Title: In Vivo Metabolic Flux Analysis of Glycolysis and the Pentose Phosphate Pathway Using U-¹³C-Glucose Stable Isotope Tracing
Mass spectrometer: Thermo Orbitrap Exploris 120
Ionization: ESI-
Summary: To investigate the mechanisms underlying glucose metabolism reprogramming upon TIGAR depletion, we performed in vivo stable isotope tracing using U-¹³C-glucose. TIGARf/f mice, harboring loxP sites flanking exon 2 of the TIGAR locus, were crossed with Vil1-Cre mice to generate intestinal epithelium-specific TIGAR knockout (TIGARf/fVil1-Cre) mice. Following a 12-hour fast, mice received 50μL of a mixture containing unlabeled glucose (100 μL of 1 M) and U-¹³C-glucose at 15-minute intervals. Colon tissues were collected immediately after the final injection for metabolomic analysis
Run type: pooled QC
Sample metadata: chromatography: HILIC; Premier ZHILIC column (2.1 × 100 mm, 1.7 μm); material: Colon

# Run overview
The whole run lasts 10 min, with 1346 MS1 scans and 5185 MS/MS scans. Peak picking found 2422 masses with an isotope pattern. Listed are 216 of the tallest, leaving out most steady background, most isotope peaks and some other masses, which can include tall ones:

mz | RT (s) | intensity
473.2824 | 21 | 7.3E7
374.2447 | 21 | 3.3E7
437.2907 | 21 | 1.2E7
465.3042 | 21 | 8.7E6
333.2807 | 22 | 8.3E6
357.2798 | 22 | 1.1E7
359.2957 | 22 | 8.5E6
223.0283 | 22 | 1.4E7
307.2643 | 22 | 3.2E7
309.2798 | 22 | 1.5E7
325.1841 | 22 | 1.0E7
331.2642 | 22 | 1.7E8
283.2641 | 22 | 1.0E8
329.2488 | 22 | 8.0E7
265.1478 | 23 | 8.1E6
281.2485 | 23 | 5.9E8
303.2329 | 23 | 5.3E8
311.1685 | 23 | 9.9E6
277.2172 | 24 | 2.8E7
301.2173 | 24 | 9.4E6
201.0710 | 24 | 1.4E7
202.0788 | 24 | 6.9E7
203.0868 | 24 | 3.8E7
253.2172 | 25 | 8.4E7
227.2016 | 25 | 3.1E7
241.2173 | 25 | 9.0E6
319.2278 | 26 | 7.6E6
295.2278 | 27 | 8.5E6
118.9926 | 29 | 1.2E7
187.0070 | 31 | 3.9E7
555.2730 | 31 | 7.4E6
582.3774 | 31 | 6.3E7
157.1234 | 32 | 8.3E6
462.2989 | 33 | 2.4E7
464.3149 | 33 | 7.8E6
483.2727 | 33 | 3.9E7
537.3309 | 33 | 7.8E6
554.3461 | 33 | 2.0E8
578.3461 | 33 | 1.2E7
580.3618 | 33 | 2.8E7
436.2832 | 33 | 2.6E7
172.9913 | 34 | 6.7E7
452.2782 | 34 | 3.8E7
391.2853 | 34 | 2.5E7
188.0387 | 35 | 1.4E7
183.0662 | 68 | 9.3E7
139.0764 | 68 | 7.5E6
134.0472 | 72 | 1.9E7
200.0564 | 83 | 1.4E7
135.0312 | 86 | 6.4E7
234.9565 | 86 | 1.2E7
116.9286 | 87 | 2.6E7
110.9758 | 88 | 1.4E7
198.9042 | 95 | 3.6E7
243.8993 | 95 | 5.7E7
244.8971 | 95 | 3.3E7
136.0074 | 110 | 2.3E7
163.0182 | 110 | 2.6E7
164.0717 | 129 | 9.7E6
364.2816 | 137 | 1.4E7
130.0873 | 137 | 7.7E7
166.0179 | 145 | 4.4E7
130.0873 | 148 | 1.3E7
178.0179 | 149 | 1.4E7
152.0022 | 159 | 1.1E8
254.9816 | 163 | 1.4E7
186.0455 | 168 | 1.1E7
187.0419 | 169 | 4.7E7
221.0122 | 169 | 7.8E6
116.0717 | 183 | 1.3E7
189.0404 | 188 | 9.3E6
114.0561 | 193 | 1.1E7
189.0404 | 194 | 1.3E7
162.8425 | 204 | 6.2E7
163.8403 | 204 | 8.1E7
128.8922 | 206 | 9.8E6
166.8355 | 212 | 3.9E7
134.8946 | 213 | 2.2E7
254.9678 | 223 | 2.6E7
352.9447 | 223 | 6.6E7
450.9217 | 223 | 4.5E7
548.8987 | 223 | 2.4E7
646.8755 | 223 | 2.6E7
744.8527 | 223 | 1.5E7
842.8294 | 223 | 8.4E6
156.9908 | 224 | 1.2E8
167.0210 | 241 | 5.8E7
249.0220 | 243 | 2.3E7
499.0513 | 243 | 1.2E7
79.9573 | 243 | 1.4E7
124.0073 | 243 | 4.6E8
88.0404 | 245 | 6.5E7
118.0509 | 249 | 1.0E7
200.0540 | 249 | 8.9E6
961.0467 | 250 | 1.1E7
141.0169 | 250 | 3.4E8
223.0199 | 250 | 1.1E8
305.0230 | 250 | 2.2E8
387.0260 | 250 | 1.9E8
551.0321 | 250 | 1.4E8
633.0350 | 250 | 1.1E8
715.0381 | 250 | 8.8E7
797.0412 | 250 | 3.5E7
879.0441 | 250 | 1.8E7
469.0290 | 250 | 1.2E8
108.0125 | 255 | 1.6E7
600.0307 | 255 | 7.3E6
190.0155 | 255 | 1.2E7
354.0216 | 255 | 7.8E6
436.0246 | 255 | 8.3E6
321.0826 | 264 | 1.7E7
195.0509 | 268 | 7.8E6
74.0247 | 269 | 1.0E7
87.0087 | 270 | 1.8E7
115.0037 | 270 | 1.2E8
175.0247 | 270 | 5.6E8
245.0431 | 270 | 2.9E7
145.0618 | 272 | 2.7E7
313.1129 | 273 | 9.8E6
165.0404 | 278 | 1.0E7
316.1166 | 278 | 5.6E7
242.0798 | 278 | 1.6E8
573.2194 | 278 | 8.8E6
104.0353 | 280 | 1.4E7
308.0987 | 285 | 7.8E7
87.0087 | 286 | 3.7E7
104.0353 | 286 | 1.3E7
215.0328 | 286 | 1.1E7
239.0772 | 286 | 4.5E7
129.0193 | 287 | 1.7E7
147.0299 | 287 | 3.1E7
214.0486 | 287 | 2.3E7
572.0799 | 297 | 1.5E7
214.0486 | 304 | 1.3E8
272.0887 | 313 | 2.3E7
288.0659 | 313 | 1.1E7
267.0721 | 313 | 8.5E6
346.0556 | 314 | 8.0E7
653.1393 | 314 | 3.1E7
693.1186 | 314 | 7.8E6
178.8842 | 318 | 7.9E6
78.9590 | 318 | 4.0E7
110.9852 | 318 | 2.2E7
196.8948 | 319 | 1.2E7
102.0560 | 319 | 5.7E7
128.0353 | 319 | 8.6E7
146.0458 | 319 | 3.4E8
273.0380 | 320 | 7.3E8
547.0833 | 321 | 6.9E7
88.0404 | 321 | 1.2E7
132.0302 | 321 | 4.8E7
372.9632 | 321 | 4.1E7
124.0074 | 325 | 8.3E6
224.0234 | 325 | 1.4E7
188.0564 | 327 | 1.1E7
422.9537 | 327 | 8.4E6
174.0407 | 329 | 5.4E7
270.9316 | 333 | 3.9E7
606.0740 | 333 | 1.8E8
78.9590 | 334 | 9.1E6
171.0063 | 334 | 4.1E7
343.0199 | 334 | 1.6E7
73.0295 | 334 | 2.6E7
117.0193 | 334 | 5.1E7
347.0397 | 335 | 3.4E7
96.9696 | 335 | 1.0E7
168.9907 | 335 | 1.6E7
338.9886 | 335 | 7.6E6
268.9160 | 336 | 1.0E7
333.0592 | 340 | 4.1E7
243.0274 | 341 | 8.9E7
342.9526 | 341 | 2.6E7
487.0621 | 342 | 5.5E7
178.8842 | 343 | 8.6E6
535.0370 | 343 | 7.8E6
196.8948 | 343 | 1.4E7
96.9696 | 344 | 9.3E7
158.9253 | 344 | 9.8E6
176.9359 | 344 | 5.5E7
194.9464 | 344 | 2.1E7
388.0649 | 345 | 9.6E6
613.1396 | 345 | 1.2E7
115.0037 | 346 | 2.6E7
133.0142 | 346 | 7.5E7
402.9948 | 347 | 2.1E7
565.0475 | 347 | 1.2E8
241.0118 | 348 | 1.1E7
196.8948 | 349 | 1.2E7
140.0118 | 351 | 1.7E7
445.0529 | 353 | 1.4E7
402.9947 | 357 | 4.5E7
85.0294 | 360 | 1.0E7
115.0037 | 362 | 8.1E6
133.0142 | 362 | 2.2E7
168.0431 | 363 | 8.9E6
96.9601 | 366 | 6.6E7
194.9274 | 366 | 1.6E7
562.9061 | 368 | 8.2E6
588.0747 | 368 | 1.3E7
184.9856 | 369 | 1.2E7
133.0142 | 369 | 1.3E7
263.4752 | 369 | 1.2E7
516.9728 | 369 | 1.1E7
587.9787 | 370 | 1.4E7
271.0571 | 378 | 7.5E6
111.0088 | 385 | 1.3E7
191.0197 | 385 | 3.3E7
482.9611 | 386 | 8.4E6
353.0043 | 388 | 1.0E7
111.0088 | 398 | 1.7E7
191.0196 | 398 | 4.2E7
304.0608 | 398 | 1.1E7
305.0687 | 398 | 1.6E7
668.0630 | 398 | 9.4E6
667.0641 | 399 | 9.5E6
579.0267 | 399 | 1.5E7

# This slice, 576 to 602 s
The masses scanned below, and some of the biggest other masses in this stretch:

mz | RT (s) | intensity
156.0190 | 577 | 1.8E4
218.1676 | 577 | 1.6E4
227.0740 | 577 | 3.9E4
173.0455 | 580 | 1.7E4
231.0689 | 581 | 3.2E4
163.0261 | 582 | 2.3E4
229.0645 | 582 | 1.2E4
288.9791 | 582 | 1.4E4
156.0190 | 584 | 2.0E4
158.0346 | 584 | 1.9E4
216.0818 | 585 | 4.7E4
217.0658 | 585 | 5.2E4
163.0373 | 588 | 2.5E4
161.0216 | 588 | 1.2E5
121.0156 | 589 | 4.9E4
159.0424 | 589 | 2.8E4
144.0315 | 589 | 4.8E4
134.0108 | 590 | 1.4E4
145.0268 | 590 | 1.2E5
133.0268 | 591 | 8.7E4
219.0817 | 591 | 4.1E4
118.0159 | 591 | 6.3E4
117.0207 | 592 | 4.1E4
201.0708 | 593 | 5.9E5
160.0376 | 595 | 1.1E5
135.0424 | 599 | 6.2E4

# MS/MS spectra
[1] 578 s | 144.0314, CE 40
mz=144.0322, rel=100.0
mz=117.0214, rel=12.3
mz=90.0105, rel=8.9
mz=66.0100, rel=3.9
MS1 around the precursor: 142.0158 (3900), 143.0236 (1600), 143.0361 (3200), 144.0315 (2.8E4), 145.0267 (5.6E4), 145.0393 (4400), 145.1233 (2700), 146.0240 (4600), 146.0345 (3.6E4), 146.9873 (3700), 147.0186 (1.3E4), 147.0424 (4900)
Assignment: Likely formula C6H3N5 ([M-H]-, ion C6H2N5-).
Peak assignments: 90.0105 C4N3- (C2H2N2 lost); 144.0322 C6H2N5- precursor

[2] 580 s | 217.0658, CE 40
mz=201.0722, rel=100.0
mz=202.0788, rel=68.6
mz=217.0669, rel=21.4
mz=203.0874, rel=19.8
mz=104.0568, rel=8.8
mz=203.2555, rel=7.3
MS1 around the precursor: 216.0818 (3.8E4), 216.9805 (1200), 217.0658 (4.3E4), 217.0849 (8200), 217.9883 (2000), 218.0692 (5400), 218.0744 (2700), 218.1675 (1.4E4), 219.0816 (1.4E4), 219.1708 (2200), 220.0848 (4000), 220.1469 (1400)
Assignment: The ion is C16H9O-. A better scan would help confirm this.

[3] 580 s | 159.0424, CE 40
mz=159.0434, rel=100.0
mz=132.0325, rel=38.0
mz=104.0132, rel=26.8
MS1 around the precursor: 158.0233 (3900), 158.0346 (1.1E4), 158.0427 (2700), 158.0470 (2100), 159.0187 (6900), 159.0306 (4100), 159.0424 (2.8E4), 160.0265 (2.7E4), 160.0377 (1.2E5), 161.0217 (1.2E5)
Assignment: Likely formula C6H4N6 ([M-H]-, ion C6H3N6-). A better scan would help confirm this.
Peak assignments: 104.0132 C4N4-•; 159.0434 C6H3N6- precursor
Structure candidates for C6H4N6 [M-H]-, most likely first: 4-amino-2H-pyrazolo[3,4-d]pyrimidine-3-carbonitrile, N#Cc1[nH]nc2ncnc(N)c12 24%; Nc1nc2ncnc3ncn1c32 12%; c1nc2nc3nc[nH]c3nc2[nH]1 5%; other 59%

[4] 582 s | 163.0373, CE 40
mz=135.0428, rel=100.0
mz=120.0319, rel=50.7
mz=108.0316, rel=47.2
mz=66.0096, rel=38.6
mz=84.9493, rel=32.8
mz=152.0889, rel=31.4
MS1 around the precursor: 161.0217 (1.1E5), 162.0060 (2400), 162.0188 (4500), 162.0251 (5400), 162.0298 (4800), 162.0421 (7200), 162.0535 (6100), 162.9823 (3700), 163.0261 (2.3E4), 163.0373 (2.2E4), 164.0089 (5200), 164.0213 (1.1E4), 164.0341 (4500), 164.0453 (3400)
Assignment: Likely formula C5H4N6O ([M-H]-, ion C5H3N6O-). The spectrum may be mixed.

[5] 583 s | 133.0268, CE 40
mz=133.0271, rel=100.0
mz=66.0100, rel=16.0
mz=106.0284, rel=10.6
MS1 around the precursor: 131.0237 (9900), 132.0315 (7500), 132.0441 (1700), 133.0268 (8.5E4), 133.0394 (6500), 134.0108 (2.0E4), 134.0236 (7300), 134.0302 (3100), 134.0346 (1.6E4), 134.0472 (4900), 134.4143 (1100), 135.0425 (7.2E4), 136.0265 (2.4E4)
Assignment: The ion is C4HN6-. Possibly formed in the source.

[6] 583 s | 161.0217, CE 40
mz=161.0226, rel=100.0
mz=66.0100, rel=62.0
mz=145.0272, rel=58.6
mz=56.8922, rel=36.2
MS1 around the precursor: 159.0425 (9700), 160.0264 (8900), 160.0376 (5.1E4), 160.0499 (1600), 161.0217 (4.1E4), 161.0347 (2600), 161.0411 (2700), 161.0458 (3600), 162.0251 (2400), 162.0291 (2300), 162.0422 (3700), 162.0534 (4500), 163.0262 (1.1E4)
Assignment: Tentative composition C5HN6O-. A better scan would help confirm this.

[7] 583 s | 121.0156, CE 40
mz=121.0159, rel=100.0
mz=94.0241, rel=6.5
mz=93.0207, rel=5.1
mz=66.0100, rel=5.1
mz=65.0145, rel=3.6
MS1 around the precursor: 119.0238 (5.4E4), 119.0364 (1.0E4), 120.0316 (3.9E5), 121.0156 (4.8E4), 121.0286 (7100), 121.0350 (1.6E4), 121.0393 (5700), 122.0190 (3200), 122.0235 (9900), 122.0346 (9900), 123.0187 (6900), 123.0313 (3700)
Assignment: Tentative composition C4HN4O-.
Peak assignments: 65.0145 C3HN2- (CN2O lost); 121.0159 C4HN4O- precursor
Structure candidates for C4H2N4O [M-H]-, most likely first: O=C1N=Nc2nc[nH]c21 (in silico) 5%; OC1=NN=C2C=NN=C12 (in silico) 4%; 1H-imidazo[4,5-d]imidazol-5-one, O=C1N=c2nc[nH]c2=N1 3%; O=C1N=CN=C2NN=C12 (in silico) 3%; other 85%

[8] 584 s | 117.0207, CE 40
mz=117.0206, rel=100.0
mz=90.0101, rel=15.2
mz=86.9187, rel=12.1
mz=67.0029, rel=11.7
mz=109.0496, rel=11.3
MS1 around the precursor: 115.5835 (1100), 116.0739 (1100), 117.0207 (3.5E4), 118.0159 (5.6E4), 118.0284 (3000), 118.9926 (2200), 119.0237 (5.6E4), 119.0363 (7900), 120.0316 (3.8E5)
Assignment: Tentative composition C5HN4-.

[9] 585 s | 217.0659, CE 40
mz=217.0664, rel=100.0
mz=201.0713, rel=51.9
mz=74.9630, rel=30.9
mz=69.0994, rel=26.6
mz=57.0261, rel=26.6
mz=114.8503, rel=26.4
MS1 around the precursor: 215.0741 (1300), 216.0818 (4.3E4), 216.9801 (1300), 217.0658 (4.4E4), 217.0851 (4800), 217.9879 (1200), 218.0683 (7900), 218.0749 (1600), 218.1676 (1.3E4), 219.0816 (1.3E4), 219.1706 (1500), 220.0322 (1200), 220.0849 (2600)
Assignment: The ion is C16H9O-.

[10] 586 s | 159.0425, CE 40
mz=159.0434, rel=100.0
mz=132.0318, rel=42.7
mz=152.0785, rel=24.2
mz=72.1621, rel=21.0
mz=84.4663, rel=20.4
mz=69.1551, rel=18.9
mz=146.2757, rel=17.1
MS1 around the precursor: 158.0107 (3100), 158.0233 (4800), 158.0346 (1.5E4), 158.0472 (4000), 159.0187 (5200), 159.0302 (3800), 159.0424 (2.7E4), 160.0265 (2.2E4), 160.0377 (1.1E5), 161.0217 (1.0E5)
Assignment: The ion is C6H3N6-. A better scan would help confirm this.

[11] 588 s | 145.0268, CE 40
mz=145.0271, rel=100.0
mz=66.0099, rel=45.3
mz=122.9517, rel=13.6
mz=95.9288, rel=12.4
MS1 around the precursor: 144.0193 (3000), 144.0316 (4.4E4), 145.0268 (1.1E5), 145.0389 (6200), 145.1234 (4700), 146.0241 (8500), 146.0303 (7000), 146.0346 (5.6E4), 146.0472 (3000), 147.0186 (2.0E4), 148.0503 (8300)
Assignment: The ion is C5HN6-. A better scan would help confirm this.

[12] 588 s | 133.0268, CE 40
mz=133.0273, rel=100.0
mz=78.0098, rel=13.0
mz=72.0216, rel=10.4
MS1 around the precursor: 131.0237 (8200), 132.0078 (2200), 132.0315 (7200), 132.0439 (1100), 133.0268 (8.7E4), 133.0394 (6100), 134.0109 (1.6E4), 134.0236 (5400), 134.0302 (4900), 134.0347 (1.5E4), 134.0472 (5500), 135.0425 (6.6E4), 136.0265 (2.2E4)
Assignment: The ion is C4HN6-. Possibly formed in the source.
Peak assignments: 78.0098 C3N3- (CHN3 lost); 133.0273 C4HN6- precursor

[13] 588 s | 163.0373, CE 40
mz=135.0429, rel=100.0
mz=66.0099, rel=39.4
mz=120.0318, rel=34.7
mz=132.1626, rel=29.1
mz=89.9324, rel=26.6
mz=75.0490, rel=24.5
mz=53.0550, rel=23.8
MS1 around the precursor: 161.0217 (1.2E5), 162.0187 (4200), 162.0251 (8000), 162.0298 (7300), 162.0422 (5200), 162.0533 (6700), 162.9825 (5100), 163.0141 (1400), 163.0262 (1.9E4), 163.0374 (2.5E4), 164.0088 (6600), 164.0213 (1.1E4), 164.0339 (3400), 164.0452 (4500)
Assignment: Tentative composition C5H3N6O-. The spectrum may be mixed.
Structure candidates for C5H4N6O [M-H]-, most likely first: 2-amino-4-iminoimidazo[1,2-a][1,3,5]triazin-6-one, N=c1nc(N)nc2n1C(=O)C=N2 13%; 7-amino-6H-pyrimido[5,4-e][1,2,4]triazin-5-one, Nc1nc2nncnc2c(=O)[nH]1 3%; other 84%

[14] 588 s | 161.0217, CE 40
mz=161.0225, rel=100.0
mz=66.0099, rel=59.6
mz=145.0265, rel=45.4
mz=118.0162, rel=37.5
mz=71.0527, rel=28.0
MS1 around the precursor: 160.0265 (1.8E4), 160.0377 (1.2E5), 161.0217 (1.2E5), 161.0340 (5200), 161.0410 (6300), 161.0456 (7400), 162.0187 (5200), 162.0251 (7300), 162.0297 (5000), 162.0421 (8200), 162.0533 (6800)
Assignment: Likely formula C5H2N6O ([M-H]-, ion C5HN6O-).

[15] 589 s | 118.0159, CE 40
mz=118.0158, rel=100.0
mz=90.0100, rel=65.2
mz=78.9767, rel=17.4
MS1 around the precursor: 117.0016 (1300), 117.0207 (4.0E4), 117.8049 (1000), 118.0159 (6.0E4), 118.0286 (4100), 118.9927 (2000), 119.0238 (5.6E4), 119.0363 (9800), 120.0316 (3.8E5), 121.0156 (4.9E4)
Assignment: The ion is C4N5-. A better scan would help confirm this.

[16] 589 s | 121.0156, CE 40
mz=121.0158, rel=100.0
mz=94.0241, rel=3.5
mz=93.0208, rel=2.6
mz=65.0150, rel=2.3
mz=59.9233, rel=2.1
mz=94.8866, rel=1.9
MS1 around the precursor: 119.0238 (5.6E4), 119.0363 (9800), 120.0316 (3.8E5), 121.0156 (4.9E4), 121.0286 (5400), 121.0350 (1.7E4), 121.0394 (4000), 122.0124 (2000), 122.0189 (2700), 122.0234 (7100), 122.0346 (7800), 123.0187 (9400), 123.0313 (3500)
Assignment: Tentative composition C4HN4O-. A better scan would help confirm this.

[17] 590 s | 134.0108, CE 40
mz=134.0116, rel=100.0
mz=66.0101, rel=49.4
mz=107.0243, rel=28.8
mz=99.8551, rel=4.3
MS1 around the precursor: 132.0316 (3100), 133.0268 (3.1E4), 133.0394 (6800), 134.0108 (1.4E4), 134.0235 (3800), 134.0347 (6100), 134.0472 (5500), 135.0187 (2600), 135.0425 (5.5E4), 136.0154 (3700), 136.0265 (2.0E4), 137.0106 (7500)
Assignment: Tentative composition C4N5O-. The spectrum may be mixed.

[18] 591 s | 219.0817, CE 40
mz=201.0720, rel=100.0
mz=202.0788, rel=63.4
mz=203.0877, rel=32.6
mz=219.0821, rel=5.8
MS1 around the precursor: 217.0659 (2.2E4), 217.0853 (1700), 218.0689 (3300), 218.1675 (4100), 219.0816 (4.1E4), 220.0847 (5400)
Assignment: The ion is C16H11O-.

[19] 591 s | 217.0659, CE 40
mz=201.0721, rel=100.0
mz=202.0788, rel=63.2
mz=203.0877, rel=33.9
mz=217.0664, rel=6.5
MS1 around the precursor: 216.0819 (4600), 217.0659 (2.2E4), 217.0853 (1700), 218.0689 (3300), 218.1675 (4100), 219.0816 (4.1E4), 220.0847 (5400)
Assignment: The ion is C16H9O-. A better scan would help confirm this.

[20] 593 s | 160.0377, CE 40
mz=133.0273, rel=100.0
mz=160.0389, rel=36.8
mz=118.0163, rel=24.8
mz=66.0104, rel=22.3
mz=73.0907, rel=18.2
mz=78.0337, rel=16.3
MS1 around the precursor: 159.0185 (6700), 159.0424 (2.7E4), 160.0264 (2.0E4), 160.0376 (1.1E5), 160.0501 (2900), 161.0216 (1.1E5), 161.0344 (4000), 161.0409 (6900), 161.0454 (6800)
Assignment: Likely formula C5H3N7 ([M-H]-, ion C5H2N7-).
Structure candidates for C5H3N7 [M-H]-, most likely first: 8-diazopurin-6-amine, [N-]=[N+]=C1N=c2ncnc(N)c2=N1 13%; c1nc2nnc3[nH]cnc3n2n1 4%; c1nn2cnnc2n2cnnc12 4%; other 79%

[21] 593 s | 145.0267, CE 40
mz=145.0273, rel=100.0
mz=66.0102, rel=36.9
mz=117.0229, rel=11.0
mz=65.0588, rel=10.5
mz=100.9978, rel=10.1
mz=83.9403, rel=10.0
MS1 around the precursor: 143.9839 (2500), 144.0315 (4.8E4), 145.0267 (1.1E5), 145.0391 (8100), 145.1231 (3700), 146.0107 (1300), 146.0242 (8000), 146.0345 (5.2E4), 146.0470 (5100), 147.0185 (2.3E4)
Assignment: Tentative composition C5HN6-. A better scan would help confirm this.

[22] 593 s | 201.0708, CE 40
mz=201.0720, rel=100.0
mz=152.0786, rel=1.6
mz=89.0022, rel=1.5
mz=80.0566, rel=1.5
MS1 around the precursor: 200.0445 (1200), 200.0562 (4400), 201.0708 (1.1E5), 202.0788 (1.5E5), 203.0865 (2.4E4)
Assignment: Tentative composition C16H9-. Possibly formed in the source.

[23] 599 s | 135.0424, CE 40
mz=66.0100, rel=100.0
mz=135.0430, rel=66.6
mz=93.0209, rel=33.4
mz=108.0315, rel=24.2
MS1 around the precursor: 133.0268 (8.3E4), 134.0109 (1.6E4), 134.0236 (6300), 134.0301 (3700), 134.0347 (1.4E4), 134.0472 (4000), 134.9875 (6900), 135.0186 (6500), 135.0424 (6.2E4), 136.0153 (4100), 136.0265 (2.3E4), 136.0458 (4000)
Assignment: Likely formula C4H4N6 ([M-H]-, ion C4H3N6-).
Structure candidates for C4H4N6 [M-H]-, most likely first: [1,2,4]triazolo[1,5-a][1,3,5]triazin-7-amine, Nc1ncnc2ncnn12 8%; 4,6-diamino-1,3,5-triazine-2-carbonitrile, N#Cc1nc(N)nc(N)n1 4%; other 88%

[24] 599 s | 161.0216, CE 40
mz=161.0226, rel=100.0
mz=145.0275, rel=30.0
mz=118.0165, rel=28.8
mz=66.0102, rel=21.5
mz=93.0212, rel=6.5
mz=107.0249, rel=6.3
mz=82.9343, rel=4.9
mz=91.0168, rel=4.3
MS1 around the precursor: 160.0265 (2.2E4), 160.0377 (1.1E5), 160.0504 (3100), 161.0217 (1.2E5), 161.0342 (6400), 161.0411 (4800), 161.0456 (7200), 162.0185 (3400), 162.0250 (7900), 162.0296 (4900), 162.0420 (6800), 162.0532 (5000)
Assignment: Likely formula C5H2N6O ([M-H]-, ion C5HN6O-).
Peak assignments: 91.0168 C4HN3-•; 161.0226 C5HN6O- precursor

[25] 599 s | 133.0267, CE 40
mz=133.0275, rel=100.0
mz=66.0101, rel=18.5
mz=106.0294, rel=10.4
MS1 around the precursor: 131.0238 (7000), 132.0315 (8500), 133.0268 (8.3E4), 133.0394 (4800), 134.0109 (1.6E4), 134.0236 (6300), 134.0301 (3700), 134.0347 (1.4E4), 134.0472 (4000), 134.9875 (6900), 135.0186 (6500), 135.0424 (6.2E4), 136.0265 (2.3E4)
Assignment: The ion is C4HN6-. Possibly formed in the source.

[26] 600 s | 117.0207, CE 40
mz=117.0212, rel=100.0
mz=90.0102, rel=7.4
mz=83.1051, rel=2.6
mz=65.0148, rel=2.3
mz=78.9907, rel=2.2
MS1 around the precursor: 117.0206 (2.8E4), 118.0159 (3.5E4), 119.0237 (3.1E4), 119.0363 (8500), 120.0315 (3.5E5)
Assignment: The ion is C5HN4-.
Peak assignments: 90.0102 C4N3- (HCN lost); 117.0212 C5HN4- precursor

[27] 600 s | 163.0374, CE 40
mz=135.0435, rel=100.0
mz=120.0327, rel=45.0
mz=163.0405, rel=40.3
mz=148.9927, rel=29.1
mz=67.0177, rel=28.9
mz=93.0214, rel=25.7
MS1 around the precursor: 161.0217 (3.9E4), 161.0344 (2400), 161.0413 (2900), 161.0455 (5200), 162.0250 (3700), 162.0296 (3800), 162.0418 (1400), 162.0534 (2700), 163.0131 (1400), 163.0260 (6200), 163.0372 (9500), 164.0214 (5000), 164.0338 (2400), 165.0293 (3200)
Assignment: Tentative composition C5H3N6O-. Another ion of the same compound would help confirm this.

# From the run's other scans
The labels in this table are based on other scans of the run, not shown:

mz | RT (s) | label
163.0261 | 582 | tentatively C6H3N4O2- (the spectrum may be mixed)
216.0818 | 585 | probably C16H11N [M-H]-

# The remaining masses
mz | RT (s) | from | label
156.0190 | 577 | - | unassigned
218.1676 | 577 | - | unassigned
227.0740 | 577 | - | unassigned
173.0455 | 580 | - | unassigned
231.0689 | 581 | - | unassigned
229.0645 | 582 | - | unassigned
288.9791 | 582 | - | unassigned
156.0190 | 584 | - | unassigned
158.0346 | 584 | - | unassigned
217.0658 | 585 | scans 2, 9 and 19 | probably C16H9O-
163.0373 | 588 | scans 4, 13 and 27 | probably C5H4N6O [M-H]- (the spectrum may be mixed)
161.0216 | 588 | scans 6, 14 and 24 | probably C5H2N6O [M-H]-
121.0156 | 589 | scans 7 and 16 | tentatively C4HN4O-
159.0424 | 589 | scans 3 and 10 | probably C6H4N6 [M-H]-
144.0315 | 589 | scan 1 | probably C6H3N5 [M-H]-
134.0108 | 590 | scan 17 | tentatively C4N5O- (the spectrum may be mixed)
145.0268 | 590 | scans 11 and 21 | probably C5HN6-
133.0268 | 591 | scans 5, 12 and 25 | probably C4HN6-
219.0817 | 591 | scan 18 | C16H11O-
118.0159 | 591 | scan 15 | probably C4N5-
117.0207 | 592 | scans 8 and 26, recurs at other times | tentatively C5HN4- (perhaps background, or a peak's tail)
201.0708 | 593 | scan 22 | tentatively C16H9-
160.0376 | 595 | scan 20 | probably C5H3N7 [M-H]-
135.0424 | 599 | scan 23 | probably C4H4N6 [M-H]-